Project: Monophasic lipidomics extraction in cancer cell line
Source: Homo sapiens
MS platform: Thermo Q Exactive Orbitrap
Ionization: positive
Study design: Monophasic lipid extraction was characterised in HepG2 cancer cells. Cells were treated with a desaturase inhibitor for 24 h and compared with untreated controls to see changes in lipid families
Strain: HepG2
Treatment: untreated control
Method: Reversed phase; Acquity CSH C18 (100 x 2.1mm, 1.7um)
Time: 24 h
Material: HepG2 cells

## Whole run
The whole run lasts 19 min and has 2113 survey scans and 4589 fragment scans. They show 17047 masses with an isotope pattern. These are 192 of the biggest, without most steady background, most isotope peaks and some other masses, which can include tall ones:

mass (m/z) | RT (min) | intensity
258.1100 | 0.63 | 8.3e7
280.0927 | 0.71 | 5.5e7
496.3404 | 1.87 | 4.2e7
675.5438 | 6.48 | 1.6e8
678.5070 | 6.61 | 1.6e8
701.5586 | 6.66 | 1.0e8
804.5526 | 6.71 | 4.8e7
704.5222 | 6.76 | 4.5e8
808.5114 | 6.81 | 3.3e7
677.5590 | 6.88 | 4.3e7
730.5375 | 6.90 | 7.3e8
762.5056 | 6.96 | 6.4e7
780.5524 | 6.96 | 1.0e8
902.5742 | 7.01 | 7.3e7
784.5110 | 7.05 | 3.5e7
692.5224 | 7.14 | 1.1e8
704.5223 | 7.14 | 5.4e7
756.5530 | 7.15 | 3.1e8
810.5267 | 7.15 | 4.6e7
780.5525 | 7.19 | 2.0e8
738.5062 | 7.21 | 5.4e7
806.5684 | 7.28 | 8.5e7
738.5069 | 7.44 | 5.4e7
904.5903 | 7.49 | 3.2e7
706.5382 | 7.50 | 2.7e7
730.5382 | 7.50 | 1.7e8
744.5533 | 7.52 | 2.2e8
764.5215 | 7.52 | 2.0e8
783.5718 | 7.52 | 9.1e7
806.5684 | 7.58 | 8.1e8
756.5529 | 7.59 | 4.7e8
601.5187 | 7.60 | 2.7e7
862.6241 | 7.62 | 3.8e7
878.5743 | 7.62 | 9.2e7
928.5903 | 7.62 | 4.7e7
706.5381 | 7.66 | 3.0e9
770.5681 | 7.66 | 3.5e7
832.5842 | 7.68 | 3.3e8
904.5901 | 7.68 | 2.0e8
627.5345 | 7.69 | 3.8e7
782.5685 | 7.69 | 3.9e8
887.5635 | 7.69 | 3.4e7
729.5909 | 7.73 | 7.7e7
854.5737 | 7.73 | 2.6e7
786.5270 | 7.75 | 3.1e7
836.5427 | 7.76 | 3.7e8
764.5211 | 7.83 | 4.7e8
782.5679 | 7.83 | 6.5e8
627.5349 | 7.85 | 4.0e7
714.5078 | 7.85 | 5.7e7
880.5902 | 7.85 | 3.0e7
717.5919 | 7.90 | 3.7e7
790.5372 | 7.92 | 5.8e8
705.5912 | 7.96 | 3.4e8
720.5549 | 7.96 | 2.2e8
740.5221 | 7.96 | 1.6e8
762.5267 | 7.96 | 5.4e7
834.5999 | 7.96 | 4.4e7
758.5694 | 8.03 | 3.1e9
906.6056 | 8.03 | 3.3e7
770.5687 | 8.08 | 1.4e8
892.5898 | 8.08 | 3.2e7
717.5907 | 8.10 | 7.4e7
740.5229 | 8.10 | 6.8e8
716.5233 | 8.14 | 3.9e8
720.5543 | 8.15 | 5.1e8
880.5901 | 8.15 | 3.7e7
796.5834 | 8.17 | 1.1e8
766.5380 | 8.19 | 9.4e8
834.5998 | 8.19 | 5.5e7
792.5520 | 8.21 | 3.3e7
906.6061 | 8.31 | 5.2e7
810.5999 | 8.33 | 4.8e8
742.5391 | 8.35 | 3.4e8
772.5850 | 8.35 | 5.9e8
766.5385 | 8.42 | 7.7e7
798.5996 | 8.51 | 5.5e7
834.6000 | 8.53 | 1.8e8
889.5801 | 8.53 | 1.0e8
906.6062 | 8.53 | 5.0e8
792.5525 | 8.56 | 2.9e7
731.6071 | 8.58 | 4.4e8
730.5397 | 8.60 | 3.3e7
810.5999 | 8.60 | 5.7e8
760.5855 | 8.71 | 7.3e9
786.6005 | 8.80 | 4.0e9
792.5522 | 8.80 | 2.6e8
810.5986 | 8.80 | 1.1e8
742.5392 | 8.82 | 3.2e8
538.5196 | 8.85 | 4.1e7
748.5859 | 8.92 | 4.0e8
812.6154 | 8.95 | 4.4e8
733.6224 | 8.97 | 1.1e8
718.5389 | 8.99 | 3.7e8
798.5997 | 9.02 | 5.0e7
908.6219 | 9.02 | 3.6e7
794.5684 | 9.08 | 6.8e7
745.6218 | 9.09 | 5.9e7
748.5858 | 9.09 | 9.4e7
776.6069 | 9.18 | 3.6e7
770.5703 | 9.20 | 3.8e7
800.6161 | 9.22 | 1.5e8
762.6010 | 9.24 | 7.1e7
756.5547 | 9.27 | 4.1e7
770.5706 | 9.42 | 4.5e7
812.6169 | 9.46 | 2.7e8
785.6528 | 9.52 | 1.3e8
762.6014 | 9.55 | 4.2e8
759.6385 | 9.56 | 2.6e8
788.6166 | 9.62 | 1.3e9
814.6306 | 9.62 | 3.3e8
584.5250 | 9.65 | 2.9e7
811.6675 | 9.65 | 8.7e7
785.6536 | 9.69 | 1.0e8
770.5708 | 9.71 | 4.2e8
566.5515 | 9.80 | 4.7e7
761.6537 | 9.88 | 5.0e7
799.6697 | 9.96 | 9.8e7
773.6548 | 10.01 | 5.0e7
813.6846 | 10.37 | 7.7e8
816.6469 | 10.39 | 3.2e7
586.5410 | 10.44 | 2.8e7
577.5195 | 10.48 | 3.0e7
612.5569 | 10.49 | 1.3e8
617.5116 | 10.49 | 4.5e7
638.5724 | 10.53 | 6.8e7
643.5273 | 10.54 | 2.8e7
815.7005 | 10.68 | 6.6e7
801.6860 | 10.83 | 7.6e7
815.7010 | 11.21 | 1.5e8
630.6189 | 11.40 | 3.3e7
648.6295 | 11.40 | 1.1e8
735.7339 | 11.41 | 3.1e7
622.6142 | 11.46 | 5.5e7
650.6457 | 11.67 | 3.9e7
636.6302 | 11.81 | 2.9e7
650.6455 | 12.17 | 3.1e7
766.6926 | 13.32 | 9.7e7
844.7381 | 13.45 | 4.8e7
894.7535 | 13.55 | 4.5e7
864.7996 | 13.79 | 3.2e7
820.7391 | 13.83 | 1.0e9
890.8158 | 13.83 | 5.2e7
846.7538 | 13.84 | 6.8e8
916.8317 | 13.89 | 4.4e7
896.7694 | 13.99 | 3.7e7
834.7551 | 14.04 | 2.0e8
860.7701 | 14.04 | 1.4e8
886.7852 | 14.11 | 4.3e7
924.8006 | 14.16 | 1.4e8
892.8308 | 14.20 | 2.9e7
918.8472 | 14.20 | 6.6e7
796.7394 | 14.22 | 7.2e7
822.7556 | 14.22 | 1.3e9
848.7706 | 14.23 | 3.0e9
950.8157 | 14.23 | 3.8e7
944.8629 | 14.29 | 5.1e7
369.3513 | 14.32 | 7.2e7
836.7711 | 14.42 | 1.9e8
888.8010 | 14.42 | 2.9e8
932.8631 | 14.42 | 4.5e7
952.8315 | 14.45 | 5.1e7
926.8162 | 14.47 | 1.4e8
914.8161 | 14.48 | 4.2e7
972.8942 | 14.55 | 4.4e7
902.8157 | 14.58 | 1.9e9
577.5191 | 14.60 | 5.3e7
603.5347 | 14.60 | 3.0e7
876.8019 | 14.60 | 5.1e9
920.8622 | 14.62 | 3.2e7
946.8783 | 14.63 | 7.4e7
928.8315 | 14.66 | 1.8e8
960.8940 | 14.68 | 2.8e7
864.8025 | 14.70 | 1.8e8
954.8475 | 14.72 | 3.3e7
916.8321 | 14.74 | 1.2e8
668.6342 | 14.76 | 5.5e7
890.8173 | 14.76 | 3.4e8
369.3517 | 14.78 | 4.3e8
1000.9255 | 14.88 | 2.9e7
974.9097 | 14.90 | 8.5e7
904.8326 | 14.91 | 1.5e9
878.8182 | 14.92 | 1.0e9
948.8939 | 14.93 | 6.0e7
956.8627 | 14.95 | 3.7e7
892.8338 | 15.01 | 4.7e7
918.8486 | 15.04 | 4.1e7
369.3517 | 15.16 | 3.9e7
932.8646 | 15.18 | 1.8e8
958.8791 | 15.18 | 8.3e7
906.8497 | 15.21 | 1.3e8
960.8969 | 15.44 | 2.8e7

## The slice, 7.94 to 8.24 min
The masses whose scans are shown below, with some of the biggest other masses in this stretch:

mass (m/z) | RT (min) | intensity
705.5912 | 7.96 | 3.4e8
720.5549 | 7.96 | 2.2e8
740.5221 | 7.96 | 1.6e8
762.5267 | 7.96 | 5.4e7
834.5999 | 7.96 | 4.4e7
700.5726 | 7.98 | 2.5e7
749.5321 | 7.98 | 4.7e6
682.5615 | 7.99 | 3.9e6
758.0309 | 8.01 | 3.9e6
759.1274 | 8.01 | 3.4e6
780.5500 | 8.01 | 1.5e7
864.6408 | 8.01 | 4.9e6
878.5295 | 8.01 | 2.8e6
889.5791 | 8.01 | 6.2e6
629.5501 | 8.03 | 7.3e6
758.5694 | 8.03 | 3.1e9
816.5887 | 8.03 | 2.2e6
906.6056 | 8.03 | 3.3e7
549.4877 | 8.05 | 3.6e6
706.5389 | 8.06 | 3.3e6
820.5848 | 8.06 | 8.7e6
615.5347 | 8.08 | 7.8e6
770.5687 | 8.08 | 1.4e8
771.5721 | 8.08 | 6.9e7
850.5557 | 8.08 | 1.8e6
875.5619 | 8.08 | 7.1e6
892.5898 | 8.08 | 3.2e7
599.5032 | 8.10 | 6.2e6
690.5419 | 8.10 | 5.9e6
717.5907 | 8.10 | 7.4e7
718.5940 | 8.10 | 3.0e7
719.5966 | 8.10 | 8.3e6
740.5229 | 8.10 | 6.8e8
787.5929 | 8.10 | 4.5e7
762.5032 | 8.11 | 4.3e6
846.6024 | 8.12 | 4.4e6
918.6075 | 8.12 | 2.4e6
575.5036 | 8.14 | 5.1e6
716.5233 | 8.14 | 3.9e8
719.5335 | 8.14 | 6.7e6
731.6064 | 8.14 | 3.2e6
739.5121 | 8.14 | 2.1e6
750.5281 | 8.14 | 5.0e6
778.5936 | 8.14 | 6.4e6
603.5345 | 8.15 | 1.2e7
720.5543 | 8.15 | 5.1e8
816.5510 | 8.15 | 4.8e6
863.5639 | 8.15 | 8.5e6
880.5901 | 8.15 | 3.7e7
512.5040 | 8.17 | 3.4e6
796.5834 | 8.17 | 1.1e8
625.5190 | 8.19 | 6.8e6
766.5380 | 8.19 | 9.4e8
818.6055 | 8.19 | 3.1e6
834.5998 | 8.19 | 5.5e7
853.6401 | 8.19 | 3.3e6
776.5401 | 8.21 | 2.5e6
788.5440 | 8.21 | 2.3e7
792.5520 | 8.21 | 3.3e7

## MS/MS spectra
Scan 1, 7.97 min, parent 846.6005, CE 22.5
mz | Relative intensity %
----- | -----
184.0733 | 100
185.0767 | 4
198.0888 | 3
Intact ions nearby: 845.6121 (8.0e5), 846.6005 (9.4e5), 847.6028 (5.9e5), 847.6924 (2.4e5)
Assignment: Composition C49H85NO8P+; not identified further. Confidence 0.91.
Peak assignments: 184.0733 C5H15NO4P+

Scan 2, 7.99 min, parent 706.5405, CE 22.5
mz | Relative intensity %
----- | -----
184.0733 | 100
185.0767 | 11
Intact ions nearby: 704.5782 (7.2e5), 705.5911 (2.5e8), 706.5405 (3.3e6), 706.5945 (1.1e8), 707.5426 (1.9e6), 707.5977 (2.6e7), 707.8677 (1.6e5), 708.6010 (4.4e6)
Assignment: Ion C38H77NO8P+, likely [M+H]+ of C38H76NO8P; structure open. Confidence 0.97. Class: Glycerophospholipids.
Peak assignments: 184.0733 C5H15NO4P+

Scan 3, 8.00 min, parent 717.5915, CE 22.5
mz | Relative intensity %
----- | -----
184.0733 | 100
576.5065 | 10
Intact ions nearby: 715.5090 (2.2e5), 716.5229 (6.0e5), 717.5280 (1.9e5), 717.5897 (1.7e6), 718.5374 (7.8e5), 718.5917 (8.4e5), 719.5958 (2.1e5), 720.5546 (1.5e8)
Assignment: Ion C40H82N2O6P+, likely [M+H]+ of C40H81N2O6P; structure open. Confidence 1.00.
Peak assignments: 184.0733 C5H15NO4P+

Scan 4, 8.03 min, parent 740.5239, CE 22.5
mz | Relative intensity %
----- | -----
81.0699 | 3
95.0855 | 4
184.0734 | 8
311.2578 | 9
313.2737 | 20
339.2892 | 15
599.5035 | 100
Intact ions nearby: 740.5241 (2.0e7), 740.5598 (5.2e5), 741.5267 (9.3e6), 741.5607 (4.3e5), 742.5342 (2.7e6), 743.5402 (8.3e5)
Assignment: Composition C41H75NO8P+; not identified further. Confidence 1.00.
Peak assignments: 184.0734 C5H15NO4P+; 311.2578 C19H35O3+; 313.2737 C19H37O3+; 339.2892 C21H39O3+; 599.5035 C39H67O4+

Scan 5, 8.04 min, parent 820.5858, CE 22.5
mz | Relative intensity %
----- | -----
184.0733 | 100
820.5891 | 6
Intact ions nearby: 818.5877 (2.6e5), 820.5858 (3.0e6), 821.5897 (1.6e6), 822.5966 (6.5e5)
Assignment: Ion C47H83NO8P+, likely [M+H]+ of C47H82NO8P; structure open. Confidence 0.97. Class: Glycerophospholipids.
Peak assignments: 184.0733 C5H15NO4P+; 820.5891 C47H83NO8P+ (precursor)

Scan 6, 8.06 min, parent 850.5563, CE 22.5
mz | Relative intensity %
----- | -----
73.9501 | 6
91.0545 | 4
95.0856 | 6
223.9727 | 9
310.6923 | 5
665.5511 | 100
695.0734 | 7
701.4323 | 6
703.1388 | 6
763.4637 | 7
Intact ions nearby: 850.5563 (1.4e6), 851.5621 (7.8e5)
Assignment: Level 3: PS 41:6 | C47H80NO10P | [M+H]+.
Peak assignments: 91.0545 C7H7+; 95.0856 C7H11+

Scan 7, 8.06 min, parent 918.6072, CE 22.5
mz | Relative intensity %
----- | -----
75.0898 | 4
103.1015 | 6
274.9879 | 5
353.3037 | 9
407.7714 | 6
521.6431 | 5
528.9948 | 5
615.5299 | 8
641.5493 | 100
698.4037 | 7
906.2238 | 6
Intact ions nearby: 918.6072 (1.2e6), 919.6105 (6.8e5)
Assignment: Level 3: PI 39:4 | C48H85O13P | [M+NH4]+. Sum composition; the individual chains are not resolved.
Peak assignments: 353.3037 C22H41O3+; 641.5493 C42H73O4+

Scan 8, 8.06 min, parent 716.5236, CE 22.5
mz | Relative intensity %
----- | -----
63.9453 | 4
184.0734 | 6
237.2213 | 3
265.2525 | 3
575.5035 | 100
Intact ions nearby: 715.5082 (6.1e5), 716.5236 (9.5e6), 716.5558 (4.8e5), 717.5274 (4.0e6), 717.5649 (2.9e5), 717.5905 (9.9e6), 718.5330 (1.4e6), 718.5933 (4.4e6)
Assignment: Composition C39H75NO8P+; not identified further. Confidence 1.00. Class: Glycerophospholipids.
Peak assignments: 184.0734 C5H15NO4P+; 575.5035 C37H67O4+

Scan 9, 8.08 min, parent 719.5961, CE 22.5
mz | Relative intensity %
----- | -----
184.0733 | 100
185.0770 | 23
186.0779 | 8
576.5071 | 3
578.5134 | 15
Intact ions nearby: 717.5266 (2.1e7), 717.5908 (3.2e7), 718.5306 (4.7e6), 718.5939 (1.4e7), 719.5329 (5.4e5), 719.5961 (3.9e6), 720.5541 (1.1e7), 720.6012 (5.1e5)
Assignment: Probably SM 35:1;O2, C40H81N2O6P, as [M+H]+. What was isolated is the M+2 isotope of that ion. Confidence 0.78.

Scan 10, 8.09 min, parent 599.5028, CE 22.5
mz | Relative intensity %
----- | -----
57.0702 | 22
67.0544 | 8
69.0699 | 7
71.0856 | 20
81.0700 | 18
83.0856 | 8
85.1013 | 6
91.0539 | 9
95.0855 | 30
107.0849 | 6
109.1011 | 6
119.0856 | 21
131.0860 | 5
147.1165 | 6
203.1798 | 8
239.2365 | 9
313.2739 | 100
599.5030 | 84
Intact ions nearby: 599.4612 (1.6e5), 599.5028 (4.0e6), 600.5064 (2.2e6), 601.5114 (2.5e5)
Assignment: Appears at about the same time as scan 4, whose fragments include this mass, so it may be a piece broken off in the ion source. Going by this scan only: Best ion formula, uncertain: C37H68NaO4+. Another ion of the same compound would help confirm this. Confidence 0.81.
Peak assignments: 57.0702 C4H9+; 67.0544 C5H7+; 69.0699 C5H9+; 71.0856 C5H11+; 81.0700 C6H9+; 83.0856 C6H11+; 85.1013 C6H13+; 91.0539 C7H7+; 95.0855 C7H11+; 107.0849 C8H11+; 109.1011 C8H13+; 119.0856 C9H11+; 131.0860 C10H11+; 147.1165 C11H15+; 203.1798 C15H23+; 239.2365 C16H31O+; 313.2739 C19H37O3+; 599.5030 C37H68NaO4+ (precursor)

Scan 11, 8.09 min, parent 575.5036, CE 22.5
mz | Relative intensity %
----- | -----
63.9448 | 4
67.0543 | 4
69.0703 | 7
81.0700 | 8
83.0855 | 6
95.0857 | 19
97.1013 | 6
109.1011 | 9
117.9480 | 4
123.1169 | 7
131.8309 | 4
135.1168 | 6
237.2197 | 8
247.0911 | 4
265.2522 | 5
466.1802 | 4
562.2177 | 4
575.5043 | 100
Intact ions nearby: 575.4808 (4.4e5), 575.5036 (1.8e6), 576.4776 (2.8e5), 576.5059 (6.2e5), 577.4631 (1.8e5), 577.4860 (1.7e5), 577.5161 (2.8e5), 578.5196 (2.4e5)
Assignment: Composition C37H67O4+; not identified further. Confidence 0.99.
Peak assignments: 67.0543 C5H7+; 69.0703 C5H9+; 81.0700 C6H9+; 83.0855 C6H11+; 95.0857 C7H11+; 97.1013 C7H13+; 109.1011 C8H13+; 123.1169 C9H15+; 135.1168 C10H15+; 265.2522 C18H33O+; 575.5043 C37H67O4+ (precursor)

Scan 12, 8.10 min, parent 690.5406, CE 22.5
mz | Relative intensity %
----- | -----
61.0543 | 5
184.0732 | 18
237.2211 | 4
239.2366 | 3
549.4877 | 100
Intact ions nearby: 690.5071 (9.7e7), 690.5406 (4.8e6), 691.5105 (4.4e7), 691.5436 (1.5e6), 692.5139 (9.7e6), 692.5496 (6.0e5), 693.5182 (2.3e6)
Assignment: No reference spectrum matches. Ranked ion formulas (unconfirmed): C38H77NO7P+ 0.41. The spectrum may be mixed.

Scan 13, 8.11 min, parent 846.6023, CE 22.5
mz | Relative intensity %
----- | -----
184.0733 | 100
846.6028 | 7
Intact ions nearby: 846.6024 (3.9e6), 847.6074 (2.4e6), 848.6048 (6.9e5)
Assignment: Best ion formula, uncertain: C49H85NO8P+. Confidence 0.68.
Peak assignments: 184.0733 C5H15NO4P+; 846.6028 C49H85NO8P+ (precursor)

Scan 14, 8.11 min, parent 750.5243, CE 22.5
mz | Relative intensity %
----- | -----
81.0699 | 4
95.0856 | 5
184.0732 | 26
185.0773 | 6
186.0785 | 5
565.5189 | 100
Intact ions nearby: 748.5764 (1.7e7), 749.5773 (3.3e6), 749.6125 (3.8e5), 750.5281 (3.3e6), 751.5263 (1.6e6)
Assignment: Fragments are those of a phosphatidylserine. Mass fits PS 33:0, C39H76NO10P, as [M+H]+.
Peak assignments: 95.0856 C7H11+; 565.5189 C36H69O4+

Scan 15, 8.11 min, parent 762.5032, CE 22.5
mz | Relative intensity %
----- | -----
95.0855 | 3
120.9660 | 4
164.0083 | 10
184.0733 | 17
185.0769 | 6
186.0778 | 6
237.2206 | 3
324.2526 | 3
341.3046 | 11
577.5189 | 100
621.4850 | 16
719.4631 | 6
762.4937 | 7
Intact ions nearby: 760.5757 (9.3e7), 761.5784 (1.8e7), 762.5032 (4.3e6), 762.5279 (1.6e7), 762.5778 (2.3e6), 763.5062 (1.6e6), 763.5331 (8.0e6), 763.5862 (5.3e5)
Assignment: Composition C41H74NNaO8P+; not identified further. Confidence 0.91. Class: Glycerophospholipids. Another ion of the same compound would help confirm this.
Peak assignments: 164.0083 C2H8NNaO4P+; 341.3046 C21H41O3+; 621.4850 C39H66NaO4+; 719.4631 C39H69NaO8P+ loss of C2H5N

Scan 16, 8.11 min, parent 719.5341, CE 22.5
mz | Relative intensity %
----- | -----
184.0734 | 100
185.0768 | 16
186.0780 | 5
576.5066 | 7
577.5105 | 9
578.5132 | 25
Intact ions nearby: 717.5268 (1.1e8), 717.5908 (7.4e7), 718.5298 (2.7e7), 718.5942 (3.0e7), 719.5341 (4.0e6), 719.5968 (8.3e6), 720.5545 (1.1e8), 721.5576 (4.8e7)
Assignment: Best ion formula, uncertain: C38H76N2O8P+. Confidence 0.61. The spectrum may be mixed.
Peak assignments: 184.0734 C5H15NO4P+; 578.5132 C36H68NO4+

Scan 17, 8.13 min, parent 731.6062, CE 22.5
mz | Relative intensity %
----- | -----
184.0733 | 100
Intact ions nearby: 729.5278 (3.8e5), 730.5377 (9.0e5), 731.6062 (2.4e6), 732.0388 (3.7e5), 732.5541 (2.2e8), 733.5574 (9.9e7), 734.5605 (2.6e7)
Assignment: Composition C41H84N2O6P+; not identified further. Confidence 1.00. Class: Sphingolipids.
Peak assignments: 184.0733 C5H15NO4P+

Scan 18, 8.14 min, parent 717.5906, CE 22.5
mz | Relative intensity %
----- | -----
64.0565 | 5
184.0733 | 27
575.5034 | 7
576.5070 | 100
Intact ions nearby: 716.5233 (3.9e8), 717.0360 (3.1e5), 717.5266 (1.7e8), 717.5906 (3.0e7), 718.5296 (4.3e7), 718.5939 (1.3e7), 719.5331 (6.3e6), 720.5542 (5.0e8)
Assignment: Composition C40H82N2O6P+; not identified further. The spectrum may be mixed.

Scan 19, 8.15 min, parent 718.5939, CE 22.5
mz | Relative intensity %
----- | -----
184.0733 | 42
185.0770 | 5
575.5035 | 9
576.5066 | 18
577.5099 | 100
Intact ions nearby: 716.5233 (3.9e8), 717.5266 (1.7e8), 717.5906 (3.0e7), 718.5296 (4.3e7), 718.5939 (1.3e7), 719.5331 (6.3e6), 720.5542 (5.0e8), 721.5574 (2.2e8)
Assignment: Lipid SM 35:1;O2 (C40H81N2O6P, [M+H]+); chains and positions are not fixed. What was isolated is the M+1 isotope of that ion. Confidence 0.93. The spectrum may be mixed.

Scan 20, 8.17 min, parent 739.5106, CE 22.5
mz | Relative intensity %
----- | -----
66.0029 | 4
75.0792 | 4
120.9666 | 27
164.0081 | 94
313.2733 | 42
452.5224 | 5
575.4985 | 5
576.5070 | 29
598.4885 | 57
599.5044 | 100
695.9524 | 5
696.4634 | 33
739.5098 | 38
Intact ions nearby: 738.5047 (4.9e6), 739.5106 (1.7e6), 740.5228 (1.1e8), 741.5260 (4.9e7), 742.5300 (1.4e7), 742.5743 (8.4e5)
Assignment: Probably PE 34:2, C39H74NO8P, as [M+Na]+. What was isolated is the M+1 isotope of that ion. Confidence 0.84.

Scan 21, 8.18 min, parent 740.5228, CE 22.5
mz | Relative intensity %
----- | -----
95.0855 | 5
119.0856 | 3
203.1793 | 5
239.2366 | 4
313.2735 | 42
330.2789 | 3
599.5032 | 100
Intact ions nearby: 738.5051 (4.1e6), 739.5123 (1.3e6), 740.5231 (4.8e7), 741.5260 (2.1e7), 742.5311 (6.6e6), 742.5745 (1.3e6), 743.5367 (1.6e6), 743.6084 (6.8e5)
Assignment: Fragments are those of a phosphatidylethanolamine. Mass fits PE 36:4, C41H74NO8P, as [M+H]+.
Peak assignments: 95.0855 C7H11+; 203.1793 C15H23+; 313.2735 C19H37O3+; 599.5032 C39H67O4+

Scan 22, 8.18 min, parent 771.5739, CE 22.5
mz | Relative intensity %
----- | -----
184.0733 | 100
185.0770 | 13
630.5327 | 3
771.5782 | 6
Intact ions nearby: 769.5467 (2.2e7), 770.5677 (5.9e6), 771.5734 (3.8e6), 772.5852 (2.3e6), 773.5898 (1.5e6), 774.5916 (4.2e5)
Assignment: Composition C43H81NO8P+; not identified further. Confidence 0.91. Class: Glycerophospholipids. What was isolated is the M+1 isotope of that ion.

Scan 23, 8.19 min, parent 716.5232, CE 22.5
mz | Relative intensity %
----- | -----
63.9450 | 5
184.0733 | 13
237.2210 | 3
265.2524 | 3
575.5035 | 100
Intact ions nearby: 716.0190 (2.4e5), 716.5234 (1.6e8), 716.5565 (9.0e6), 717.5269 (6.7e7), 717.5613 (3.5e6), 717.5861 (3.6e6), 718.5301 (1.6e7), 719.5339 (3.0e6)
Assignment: Composition C39H75NO8P+; not identified further. Confidence 1.00.
Peak assignments: 184.0733 C5H15NO4P+; 575.5035 C37H67O4+

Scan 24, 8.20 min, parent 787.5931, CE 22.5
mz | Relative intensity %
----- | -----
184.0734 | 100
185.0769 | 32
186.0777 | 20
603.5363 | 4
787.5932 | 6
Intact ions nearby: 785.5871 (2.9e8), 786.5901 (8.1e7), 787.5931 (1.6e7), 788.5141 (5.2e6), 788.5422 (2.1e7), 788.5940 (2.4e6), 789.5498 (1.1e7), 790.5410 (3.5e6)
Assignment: Best ion formula, uncertain: C43H84N2O8P+. Another ion of the same compound would help confirm this. Confidence 0.83.
Peak assignments: 184.0734 C5H15NO4P+; 787.5932 C43H84N2O8P+ (precursor)

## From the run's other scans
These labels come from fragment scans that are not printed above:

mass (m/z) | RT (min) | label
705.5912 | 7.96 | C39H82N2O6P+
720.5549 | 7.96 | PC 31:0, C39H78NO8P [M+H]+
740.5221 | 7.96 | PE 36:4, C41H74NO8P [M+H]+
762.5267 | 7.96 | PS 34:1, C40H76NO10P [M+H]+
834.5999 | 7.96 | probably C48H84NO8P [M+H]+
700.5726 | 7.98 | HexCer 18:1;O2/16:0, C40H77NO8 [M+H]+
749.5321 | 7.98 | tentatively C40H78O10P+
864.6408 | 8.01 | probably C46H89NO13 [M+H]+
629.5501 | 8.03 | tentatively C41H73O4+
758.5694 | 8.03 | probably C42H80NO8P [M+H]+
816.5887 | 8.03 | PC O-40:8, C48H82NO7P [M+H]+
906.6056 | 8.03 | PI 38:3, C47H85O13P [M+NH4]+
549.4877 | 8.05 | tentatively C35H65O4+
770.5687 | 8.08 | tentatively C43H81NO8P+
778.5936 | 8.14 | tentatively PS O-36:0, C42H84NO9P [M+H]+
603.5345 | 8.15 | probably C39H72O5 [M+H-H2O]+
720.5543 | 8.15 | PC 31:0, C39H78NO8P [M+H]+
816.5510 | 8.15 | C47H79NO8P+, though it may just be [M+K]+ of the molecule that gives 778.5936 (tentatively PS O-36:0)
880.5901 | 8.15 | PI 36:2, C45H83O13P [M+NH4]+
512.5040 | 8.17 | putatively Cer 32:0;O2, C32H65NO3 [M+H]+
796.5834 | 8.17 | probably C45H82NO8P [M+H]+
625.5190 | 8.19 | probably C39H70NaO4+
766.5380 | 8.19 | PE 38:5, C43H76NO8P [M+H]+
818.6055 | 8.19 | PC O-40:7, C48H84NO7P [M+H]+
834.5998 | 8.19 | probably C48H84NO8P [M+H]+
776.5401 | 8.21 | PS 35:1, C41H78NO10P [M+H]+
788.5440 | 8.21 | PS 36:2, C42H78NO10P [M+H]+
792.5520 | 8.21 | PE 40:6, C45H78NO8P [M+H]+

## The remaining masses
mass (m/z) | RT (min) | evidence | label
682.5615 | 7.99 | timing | probably [M+H-H2O]+ of the molecule that gives 700.5726 (HexCer 18:1;O2/16:0)
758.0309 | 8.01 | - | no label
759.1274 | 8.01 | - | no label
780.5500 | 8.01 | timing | probably [M+Na]+ of the molecule that gives 758.5694 (C42H80NO8P)
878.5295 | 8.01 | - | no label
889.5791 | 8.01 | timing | probably [M+H]+ of the molecule that gives 906.6056 (PI 38:3)
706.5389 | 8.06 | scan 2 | probably C38H76NO8P [M+H]+
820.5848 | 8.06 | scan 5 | probably C47H82NO8P [M+H]+
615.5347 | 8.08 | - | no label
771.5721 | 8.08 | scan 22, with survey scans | probably an isotope peak of 770.5687
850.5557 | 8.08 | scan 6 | PS 41:6, C47H80NO10P [M+H]+
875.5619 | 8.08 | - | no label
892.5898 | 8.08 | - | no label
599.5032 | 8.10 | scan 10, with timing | C37H68NaO4+, probably an in-source fragment of the molecule that gives 740.5229 (PE 36:4)
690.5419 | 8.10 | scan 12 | no label
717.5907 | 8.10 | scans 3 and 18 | probably C40H81N2O6P [M+H]+
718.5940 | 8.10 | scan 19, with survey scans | probably an isotope peak of 717.5907
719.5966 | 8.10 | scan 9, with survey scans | probably an isotope peak of 717.5907
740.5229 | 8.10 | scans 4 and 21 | PE 36:4, C41H74NO8P [M+H]+
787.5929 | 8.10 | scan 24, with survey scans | probably an isotope peak of 784.5842, and not the ion that its scan alone suggests
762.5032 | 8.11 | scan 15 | probably C41H74NNaO8P+
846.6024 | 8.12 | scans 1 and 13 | C49H85NO8P+
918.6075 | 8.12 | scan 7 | PI 39:4, C48H85O13P [M+NH4]+
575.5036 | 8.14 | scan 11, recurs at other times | C37H67O4+ (perhaps background, or a peak's tail)
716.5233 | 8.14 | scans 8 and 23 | C39H75NO8P+
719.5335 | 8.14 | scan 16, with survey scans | probably an isotope peak of 716.5233, and not the ion that its scan alone suggests
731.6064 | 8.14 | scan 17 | C41H84N2O6P+
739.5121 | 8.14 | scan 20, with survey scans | probably an isotope peak of 738.5049
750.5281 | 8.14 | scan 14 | PS 33:0, C39H76NO10P [M+H]+
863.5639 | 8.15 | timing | probably [M+H]+ of the molecule that gives 880.5901 (PI 36:2)
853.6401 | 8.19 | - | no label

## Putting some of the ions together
- At 7.98 min, 2 masses probably come from one molecule, HexCer 18:1;O2/16:0 (C40H77NO8): 700.5726 [M+H]+ and 682.5615 [M+H-H2O]+.
- At 8.03 min, 2 masses probably come from one molecule, PI 38:3 (C47H85O13P): 906.6056 [M+NH4]+ and 889.5791 [M+H]+.
- At 8.03 min, 2 masses probably come from one molecule, C42H80NO8P: 758.5694 [M+H]+ and 780.5500 [M+Na]+.
- At 8.10 min, 2 masses probably come from one molecule, PE 36:4 (C41H74NO8P): 740.5229 [M+H]+ and 599.5032 fragment.
- At 8.15 min, 2 masses probably come from one molecule, PI 36:2 (C45H83O13P): 880.5901 [M+NH4]+ and 863.5639 [M+H]+.